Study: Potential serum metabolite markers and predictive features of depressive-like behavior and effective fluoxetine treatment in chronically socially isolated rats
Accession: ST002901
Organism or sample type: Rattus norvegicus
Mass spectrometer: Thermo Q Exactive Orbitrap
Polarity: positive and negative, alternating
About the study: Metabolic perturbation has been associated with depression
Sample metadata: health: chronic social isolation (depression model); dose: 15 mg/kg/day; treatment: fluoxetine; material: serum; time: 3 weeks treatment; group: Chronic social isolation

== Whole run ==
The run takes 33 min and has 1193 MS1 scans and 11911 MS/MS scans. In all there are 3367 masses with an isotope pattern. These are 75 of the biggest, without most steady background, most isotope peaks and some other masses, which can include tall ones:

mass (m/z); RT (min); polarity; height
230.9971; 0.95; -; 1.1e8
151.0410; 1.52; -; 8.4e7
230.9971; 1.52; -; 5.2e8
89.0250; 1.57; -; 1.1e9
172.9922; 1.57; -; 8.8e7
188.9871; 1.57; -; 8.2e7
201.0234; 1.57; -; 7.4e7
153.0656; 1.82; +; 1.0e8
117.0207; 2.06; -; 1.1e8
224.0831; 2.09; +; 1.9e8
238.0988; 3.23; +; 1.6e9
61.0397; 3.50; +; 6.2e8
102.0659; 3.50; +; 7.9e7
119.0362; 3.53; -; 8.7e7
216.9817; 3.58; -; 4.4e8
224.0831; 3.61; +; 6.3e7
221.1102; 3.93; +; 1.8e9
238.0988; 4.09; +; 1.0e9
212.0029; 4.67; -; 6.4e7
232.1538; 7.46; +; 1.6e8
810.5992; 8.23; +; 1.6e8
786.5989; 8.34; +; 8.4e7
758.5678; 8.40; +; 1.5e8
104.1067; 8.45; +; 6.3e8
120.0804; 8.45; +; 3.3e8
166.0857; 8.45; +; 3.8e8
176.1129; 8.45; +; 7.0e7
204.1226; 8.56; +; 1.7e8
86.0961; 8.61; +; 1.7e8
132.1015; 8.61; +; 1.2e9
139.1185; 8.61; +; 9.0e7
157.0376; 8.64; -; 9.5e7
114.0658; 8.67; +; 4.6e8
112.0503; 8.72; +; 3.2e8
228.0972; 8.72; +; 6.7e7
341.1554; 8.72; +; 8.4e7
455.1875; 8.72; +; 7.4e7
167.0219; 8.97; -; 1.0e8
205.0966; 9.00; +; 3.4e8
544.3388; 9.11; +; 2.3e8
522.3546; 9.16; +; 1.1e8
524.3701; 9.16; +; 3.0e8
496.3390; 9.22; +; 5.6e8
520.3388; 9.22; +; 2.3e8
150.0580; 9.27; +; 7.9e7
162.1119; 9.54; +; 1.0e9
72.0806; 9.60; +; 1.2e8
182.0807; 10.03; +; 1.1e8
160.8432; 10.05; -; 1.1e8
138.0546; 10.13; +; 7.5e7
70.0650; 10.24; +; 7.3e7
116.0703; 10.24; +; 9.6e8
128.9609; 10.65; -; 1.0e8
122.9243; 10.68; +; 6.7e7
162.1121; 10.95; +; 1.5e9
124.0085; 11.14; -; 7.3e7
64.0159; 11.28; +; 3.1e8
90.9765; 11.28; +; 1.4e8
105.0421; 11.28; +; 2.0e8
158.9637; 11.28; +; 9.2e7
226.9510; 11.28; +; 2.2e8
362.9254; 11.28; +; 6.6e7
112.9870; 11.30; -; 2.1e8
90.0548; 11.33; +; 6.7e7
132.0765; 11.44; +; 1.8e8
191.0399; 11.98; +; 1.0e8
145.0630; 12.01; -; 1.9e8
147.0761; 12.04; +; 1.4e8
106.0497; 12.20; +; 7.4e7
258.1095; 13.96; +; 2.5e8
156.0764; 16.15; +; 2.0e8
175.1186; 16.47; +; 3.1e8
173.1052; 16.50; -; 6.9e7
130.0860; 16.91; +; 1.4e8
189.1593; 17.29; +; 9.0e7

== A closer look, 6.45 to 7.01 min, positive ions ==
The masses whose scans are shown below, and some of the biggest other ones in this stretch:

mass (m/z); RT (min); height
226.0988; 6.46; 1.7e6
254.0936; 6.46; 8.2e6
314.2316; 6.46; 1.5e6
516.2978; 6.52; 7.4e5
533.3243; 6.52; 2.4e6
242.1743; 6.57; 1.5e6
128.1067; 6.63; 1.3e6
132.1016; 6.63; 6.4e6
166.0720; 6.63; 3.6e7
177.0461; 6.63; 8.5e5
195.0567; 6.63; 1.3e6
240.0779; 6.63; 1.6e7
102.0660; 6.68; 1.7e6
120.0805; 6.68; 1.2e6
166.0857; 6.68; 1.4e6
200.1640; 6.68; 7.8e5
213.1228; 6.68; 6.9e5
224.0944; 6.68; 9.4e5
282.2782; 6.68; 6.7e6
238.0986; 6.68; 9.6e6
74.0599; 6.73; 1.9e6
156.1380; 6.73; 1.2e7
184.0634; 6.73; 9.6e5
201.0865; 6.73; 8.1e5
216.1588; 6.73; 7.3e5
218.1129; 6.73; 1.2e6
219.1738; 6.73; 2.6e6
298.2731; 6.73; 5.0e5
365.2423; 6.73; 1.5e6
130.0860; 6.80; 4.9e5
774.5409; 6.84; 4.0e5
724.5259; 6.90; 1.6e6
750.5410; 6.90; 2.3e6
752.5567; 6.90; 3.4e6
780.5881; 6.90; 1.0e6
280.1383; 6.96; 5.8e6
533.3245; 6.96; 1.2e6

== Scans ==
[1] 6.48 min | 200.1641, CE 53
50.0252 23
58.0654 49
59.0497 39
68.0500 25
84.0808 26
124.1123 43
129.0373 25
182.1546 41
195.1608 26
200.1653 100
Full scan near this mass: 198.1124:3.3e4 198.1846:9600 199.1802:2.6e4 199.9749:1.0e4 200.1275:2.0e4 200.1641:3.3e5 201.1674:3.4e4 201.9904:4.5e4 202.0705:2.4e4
Ion formula probably C11H22NO2+.
Fragment ions: m/z 58.0654 C3H8N+; m/z 59.0497 C3H7O+; m/z 68.0500 C4H6N+; m/z 84.0808 C5H10N+; m/z 124.1123 C8H14N+ (loss of C3H8O2); m/z 182.1546 C11H20NO+ (loss of H2O); m/z 200.1653 C11H22NO2+ (precursor)

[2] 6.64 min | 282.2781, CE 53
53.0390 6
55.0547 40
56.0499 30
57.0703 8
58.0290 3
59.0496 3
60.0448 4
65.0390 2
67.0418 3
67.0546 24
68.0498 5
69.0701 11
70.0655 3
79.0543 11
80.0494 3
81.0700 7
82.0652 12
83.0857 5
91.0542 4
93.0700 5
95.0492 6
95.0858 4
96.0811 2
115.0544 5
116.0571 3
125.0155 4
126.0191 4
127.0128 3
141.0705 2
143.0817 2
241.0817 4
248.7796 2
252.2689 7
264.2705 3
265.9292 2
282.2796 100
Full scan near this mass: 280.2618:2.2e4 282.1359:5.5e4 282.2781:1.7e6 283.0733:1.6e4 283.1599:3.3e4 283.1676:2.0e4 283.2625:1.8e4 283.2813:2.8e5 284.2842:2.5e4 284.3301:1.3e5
Ion formula C18H36NO+; adduct and structure open.
Fragment ions: m/z 53.0390 C4H5+; m/z 55.0547 C4H7+; m/z 56.0499 C3H6N+; m/z 57.0703 C4H9+; m/z 58.0290 C2H4NO+; m/z 59.0496 C3H7O+; m/z 60.0448 C2H6NO+; m/z 65.0390 C5H5+; m/z 67.0546 C5H7+; m/z 68.0498 C4H6N+; m/z 69.0701 C5H9+; m/z 70.0655 C4H8N+; m/z 79.0543 C6H7+; m/z 80.0494 C5H6N+; m/z 81.0700 C6H9+; m/z 82.0652 C5H8N+; m/z 83.0857 C6H11+; m/z 91.0542 C7H7+; m/z 93.0700 C7H9+; m/z 95.0492 C6H7O+; m/z 95.0858 C7H11+; m/z 96.0811 C6H10N+; m/z 252.2689 C17H34N+ (loss of CH2O); m/z 282.2796 C18H36NO+ (precursor)

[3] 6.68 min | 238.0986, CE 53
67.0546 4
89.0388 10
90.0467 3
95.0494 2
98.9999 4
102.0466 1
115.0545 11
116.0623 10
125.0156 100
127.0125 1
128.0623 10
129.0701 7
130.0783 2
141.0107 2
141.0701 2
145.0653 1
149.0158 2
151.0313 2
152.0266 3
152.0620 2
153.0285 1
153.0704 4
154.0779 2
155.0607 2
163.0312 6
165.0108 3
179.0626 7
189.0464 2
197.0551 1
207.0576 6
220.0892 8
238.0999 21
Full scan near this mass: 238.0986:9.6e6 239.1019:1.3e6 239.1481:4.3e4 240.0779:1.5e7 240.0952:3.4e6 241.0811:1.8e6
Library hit: Ketamine; C13H16ClNO; [M+H]+; CNC1(c2ccccc2Cl)CCCCC1=O.
Fragment ions: m/z 67.0546 C5H7+; m/z 89.0388 C7H5+; m/z 98.9999 C5H4Cl+; m/z 115.0545 C9H7+; m/z 125.0156 C7H6Cl+ chlorobenzyl; m/z 128.0623 C10H8+•; m/z 129.0701 C10H9+; m/z 141.0107 C7H6ClO+ (loss of C6H11N); m/z 141.0701 C11H9+; m/z 149.0158 C9H6Cl+ (loss of C4H11NO); m/z 151.0313 C9H8Cl+ (loss of C4H9NO); m/z 152.0266 C8H7ClN+ (loss of C5H10O); m/z 163.0312 C10H8Cl+ (loss of C3H9NO); m/z 165.0108 C9H6ClO+ (loss of C4H11N); m/z 238.0999 C13H17ClNO+ (precursor)

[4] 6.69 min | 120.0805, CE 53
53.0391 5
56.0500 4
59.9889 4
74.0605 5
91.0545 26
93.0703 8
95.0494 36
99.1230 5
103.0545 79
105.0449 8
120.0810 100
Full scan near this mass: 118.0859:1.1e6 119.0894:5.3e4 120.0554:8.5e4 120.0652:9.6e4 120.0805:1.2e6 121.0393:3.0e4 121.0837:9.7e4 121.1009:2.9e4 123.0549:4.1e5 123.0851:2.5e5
Ion formula C8H10N+; adduct and structure open. May be an in-source fragment.
Fragment ions: m/z 53.0391 C4H5+ (loss of C4H5N); m/z 56.0500 C3H6N+ (loss of C5H4); m/z 91.0545 C7H7+ (loss of CH3N); m/z 93.0703 C7H9+ (loss of HCN); m/z 103.0545 C8H7+ (loss of NH3); m/z 120.0810 C8H10N+ (precursor)

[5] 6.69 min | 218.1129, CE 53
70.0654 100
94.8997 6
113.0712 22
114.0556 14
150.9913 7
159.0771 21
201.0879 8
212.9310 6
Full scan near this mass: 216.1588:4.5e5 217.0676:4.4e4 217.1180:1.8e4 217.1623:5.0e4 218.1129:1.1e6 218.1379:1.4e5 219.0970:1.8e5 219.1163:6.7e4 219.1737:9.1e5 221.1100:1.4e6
Tentative: Acetylcitrulline (C8H15N3O4, [M+H]+), CC(O)=NC(CCCNC(=N)O)C(=O)O, or a close isomer.
Fragment ions: m/z 70.0654 C4H8N+; m/z 113.0712 C5H9N2O+; m/z 114.0556 C5H8NO2+; m/z 159.0771 C6H11N2O3+ (loss of C2H5NO); m/z 201.0879 C8H13N2O4+ (loss of NH3)

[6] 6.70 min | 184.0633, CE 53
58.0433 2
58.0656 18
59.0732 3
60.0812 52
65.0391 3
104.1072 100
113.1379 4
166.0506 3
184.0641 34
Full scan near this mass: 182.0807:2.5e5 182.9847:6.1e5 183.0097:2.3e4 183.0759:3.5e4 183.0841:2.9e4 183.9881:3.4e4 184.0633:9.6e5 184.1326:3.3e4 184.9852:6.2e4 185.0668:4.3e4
Ion formula C5H14NO4S+; adduct and structure open.
Fragment ions: m/z 58.0656 C3H8N+; m/z 60.0812 C3H10N+; m/z 104.1072 C5H14NO+ (loss of SO3); m/z 184.0641 C5H14NO4S+ (precursor)

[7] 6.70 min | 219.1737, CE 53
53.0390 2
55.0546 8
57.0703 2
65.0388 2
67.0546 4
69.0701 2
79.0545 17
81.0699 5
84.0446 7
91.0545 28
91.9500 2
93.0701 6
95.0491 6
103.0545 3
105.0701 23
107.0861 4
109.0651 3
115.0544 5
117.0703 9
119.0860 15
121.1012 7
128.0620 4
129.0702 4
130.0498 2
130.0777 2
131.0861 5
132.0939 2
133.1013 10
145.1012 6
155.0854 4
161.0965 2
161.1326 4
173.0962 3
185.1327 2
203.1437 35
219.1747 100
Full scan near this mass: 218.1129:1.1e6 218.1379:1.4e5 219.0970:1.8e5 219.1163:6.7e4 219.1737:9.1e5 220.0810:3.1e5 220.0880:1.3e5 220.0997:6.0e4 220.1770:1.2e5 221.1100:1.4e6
Ion formula C15H23O+; adduct and structure open.
Fragment ions: m/z 53.0390 C4H5+; m/z 55.0546 C4H7+; m/z 57.0703 C4H9+; m/z 65.0388 C5H5+; m/z 67.0546 C5H7+; m/z 69.0701 C5H9+; m/z 79.0545 C6H7+; m/z 81.0699 C6H9+; m/z 91.0545 C7H7+; m/z 93.0701 C7H9+; m/z 95.0491 C6H7O+; m/z 103.0545 C8H7+; m/z 105.0701 C8H9+; m/z 107.0861 C8H11+; m/z 109.0651 C7H9O+; m/z 115.0544 C9H7+; m/z 117.0703 C9H9+; m/z 119.0860 C9H11+; m/z 121.1012 C9H13+ (loss of C6H10O); m/z 131.0861 C10H11+ (loss of C5H12O); m/z 133.1013 C10H13+ (loss of C5H10O); m/z 145.1012 C11H13+ (loss of C4H10O); m/z 161.0965 C11H13O+ (loss of C4H10); m/z 161.1326 C12H17+ (loss of C3H6O); m/z 185.1327 C14H17+; m/z 203.1437 C14H19O+ (loss of CH4); m/z 219.1747 C15H23O+ (precursor)

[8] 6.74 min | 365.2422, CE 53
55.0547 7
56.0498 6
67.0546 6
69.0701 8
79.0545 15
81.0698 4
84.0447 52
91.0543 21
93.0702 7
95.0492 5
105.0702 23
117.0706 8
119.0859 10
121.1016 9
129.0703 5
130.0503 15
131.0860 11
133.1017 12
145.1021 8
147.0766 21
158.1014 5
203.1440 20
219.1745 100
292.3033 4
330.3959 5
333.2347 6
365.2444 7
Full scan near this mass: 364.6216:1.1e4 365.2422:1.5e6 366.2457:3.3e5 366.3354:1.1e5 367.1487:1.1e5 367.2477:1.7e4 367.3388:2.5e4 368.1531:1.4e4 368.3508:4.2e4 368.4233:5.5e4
Likely formula C20H32N2O4 ([M+H]+, ion C20H33N2O4+).
Fragment ions: m/z 55.0547 C4H7+; m/z 56.0498 C3H6N+; m/z 67.0546 C5H7+; m/z 69.0701 C5H9+; m/z 79.0545 C6H7+; m/z 81.0698 C6H9+; m/z 84.0447 C4H6NO+; m/z 91.0543 C7H7+; m/z 93.0702 C7H9+; m/z 95.0492 C6H7O+; m/z 105.0702 C8H9+; m/z 117.0706 C9H9+; m/z 119.0859 C9H11+; m/z 121.1016 C9H13+; m/z 129.0703 C10H9+; m/z 130.0503 C5H8NO3+; m/z 131.0860 C10H11+; m/z 133.1017 C10H13+; m/z 145.1021 C11H13+; m/z 147.0766 C5H11N2O3+; m/z 203.1440 C14H19O+; m/z 219.1745 C15H23O+; m/z 365.2444 C20H33N2O4+ (precursor)
Chance of each structure for C20H32N2O4 [M+H]+: CC(C)(C)c1cc(CNC(CCC(N)=O)C(=O)O)cc(C(C)(C)C)c1O (in silico) (0.09); CC(C)(C)c1cc(CNC(=O)CCC(N)C(=O)O)cc(C(C)(C)C)c1O (in silico) (0.05); something else (0.86)

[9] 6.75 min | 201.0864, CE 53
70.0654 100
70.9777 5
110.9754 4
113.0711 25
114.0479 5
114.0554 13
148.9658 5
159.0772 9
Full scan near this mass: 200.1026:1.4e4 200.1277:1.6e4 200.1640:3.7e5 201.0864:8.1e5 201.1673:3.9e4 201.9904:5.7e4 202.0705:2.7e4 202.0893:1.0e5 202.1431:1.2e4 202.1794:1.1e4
Appears at about the same time as scan 5, and the two masses fit one molecule, C8H15N3O4, as [M+H]+ there and [M+H-NH3]+ here. The ion is then C8H13N2O4+.
Fragment ions: m/z 70.0654 C4H8N+; m/z 113.0711 C5H9N2O+ (loss of C3H4O3); m/z 114.0554 C5H8NO2+ (loss of C3H5NO2); m/z 159.0772 C6H11N2O3+ (loss of C2H2O)

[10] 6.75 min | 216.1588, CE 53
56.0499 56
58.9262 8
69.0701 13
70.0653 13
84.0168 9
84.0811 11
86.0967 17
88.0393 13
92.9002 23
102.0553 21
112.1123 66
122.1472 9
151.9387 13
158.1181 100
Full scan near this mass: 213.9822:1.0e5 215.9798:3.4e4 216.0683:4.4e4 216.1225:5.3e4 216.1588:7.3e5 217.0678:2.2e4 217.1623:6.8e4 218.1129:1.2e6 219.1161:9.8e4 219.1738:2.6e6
Likely formula C11H21NO3 ([M+H]+, ion C11H22NO3+). Likely class: Carboxylic acids and derivatives.
Fragment ions: m/z 56.0499 C3H6N+; m/z 69.0701 C5H9+; m/z 70.0653 C4H8N+; m/z 84.0811 C5H10N+; m/z 86.0967 C5H12N+; m/z 88.0393 C3H6NO2+; m/z 102.0553 C4H8NO2+; m/z 112.1123 C7H14N+; m/z 158.1181 C8H16NO2+ (loss of C3H6O)

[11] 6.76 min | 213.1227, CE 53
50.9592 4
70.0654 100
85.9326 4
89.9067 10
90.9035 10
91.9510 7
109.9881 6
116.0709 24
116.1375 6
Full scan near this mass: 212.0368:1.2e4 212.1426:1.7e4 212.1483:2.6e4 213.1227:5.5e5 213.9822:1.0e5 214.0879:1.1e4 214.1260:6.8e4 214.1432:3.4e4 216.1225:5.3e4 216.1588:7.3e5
Likely formula C10H16N2O3 ([M+H]+, ion C10H17N2O3+).
Fragment ions: m/z 70.0654 C4H8N+; m/z 109.9881 C4NO3+; m/z 116.0709 C5H10NO2+ (loss of C5H7NO)
Chance of each structure for C10H16N2O3 [M+H]+: Pro-Pro, O=C(O)C1CCCN1C(=O)C1CCCN1 (0.44); something else (0.56)

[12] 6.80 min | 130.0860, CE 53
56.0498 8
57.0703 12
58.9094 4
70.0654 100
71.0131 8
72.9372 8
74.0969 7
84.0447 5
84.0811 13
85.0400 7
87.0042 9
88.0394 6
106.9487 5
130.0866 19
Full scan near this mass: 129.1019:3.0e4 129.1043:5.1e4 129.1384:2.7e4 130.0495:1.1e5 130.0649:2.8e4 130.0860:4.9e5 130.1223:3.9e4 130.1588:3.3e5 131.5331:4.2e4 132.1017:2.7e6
Likely formula C6H11NO2 ([M+H]+, ion C6H12NO2+).
Fragment ions: m/z 56.0498 C3H6N+ (loss of C3H6O2); m/z 57.0703 C4H9+ (loss of C2H3NO2); m/z 70.0654 C4H8N+ (loss of C2H4O2); m/z 71.0131 C3H3O2+ (loss of C3H9N); m/z 74.0969 C4H12N+ (loss of C2O2); m/z 84.0447 C4H6NO+ (loss of C2H6O); m/z 84.0811 C5H10N+ (loss of CH2O2); m/z 88.0394 C3H6NO2+ (loss of C3H6); m/z 130.0866 C6H12NO2+ (precursor)
Chance of each structure for C6H11NO2 [M+H]+: 3-iminohexanoic acid, CCCC(=N)CC(=O)O (0.05); O=C(O)CC1CCCN1 (0.05); something else (0.90)

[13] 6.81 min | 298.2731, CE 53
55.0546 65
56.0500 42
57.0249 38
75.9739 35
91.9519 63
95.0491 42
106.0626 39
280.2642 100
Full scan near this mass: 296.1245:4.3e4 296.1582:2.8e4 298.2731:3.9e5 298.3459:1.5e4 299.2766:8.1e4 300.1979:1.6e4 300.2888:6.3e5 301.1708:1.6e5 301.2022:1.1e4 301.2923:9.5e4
Ion formula C18H36NO2+; adduct and structure open.
Fragment ions: m/z 55.0546 C4H7+; m/z 56.0500 C3H6N+; m/z 95.0491 C6H7O+; m/z 280.2642 C18H34NO+ (loss of H2O)
Chance of each structure for C18H35NO2 [M+H]+: Cassine, CC(=O)CCCCCCCCCCC1CCC(O)C(C)N1 (0.09); 3-dehydrosphingosine, CCCCCCCCCCCCCC=CC(=O)C(N)CO (0.05); something else (0.86)

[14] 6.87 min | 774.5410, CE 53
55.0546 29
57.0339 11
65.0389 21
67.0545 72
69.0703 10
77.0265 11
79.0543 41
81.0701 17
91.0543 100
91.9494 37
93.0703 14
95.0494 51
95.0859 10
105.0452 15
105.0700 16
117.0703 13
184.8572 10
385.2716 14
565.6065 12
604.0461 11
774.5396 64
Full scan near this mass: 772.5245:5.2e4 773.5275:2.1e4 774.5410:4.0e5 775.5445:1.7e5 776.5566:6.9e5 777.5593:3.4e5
Formula: undetermined. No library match.

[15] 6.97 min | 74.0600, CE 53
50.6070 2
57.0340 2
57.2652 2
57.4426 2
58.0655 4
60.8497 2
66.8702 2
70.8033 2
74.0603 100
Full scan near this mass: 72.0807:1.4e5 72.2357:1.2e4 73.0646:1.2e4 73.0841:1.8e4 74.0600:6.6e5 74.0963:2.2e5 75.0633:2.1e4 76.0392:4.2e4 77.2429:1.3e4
Ion formula C3H8NO+; adduct and structure open. This scan alone may not settle the call.

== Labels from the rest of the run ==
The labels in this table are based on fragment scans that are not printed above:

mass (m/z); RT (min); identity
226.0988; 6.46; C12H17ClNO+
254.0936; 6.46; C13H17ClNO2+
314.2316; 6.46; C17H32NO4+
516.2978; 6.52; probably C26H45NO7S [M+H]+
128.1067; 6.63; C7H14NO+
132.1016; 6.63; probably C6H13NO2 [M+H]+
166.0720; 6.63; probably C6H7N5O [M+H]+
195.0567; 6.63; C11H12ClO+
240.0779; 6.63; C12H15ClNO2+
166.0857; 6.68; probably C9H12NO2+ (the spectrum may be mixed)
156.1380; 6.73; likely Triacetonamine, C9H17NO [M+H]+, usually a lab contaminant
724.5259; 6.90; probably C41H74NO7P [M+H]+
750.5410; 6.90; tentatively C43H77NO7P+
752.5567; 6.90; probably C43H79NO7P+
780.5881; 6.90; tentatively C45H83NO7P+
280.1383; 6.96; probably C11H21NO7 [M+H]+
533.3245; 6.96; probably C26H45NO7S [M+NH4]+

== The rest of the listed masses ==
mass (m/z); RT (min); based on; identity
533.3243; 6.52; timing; probably [M+NH4]+ of the molecule that gives 516.2978 (C26H45NO7S)
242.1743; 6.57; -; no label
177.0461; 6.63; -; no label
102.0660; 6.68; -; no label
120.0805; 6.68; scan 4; C8H10N+
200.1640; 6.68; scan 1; tentatively C11H22NO2+
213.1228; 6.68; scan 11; probably C10H16N2O3 [M+H]+
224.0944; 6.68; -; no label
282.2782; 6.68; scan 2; C18H36NO+
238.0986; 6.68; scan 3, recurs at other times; putatively Ketamine, C13H16ClNO [M+H]+ (perhaps background, or a peak's tail)
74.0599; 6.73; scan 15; probably C3H8NO+
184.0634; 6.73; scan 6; C5H14NO4S+
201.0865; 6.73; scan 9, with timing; probably [M+H-NH3]+ of the molecule that gives 218.1129 (tentatively Acetylcitrulline or an isomer)
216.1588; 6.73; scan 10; probably C11H21NO3 [M+H]+
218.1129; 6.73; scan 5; tentatively Acetylcitrulline or an isomer, C8H15N3O4 [M+H]+
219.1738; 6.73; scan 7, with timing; C15H23O+, probably an in-source fragment of the molecule that gives 365.2423 (C20H32N2O4)
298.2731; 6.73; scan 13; C18H36NO2+
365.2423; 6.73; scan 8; probably C20H32N2O4 [M+H]+
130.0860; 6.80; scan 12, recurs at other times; probably C6H11NO2 [M+H]+ (perhaps background, or a peak's tail)
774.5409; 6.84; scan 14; no label

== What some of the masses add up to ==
- At 6.52 min, 2 masses probably come from one molecule, C26H45NO7S: 516.2978 [M+H]+ and 533.3243 [M+NH4]+.
- At 6.73 min, 2 masses probably come from one molecule, tentatively Acetylcitrulline or an isomer (C8H15N3O4): 218.1129 [M+H]+ and 201.0865 [M+H-NH3]+.
- At 6.73 min, 2 masses probably come from one molecule, C20H32N2O4: 365.2423 [M+H]+ and 219.1738 fragment.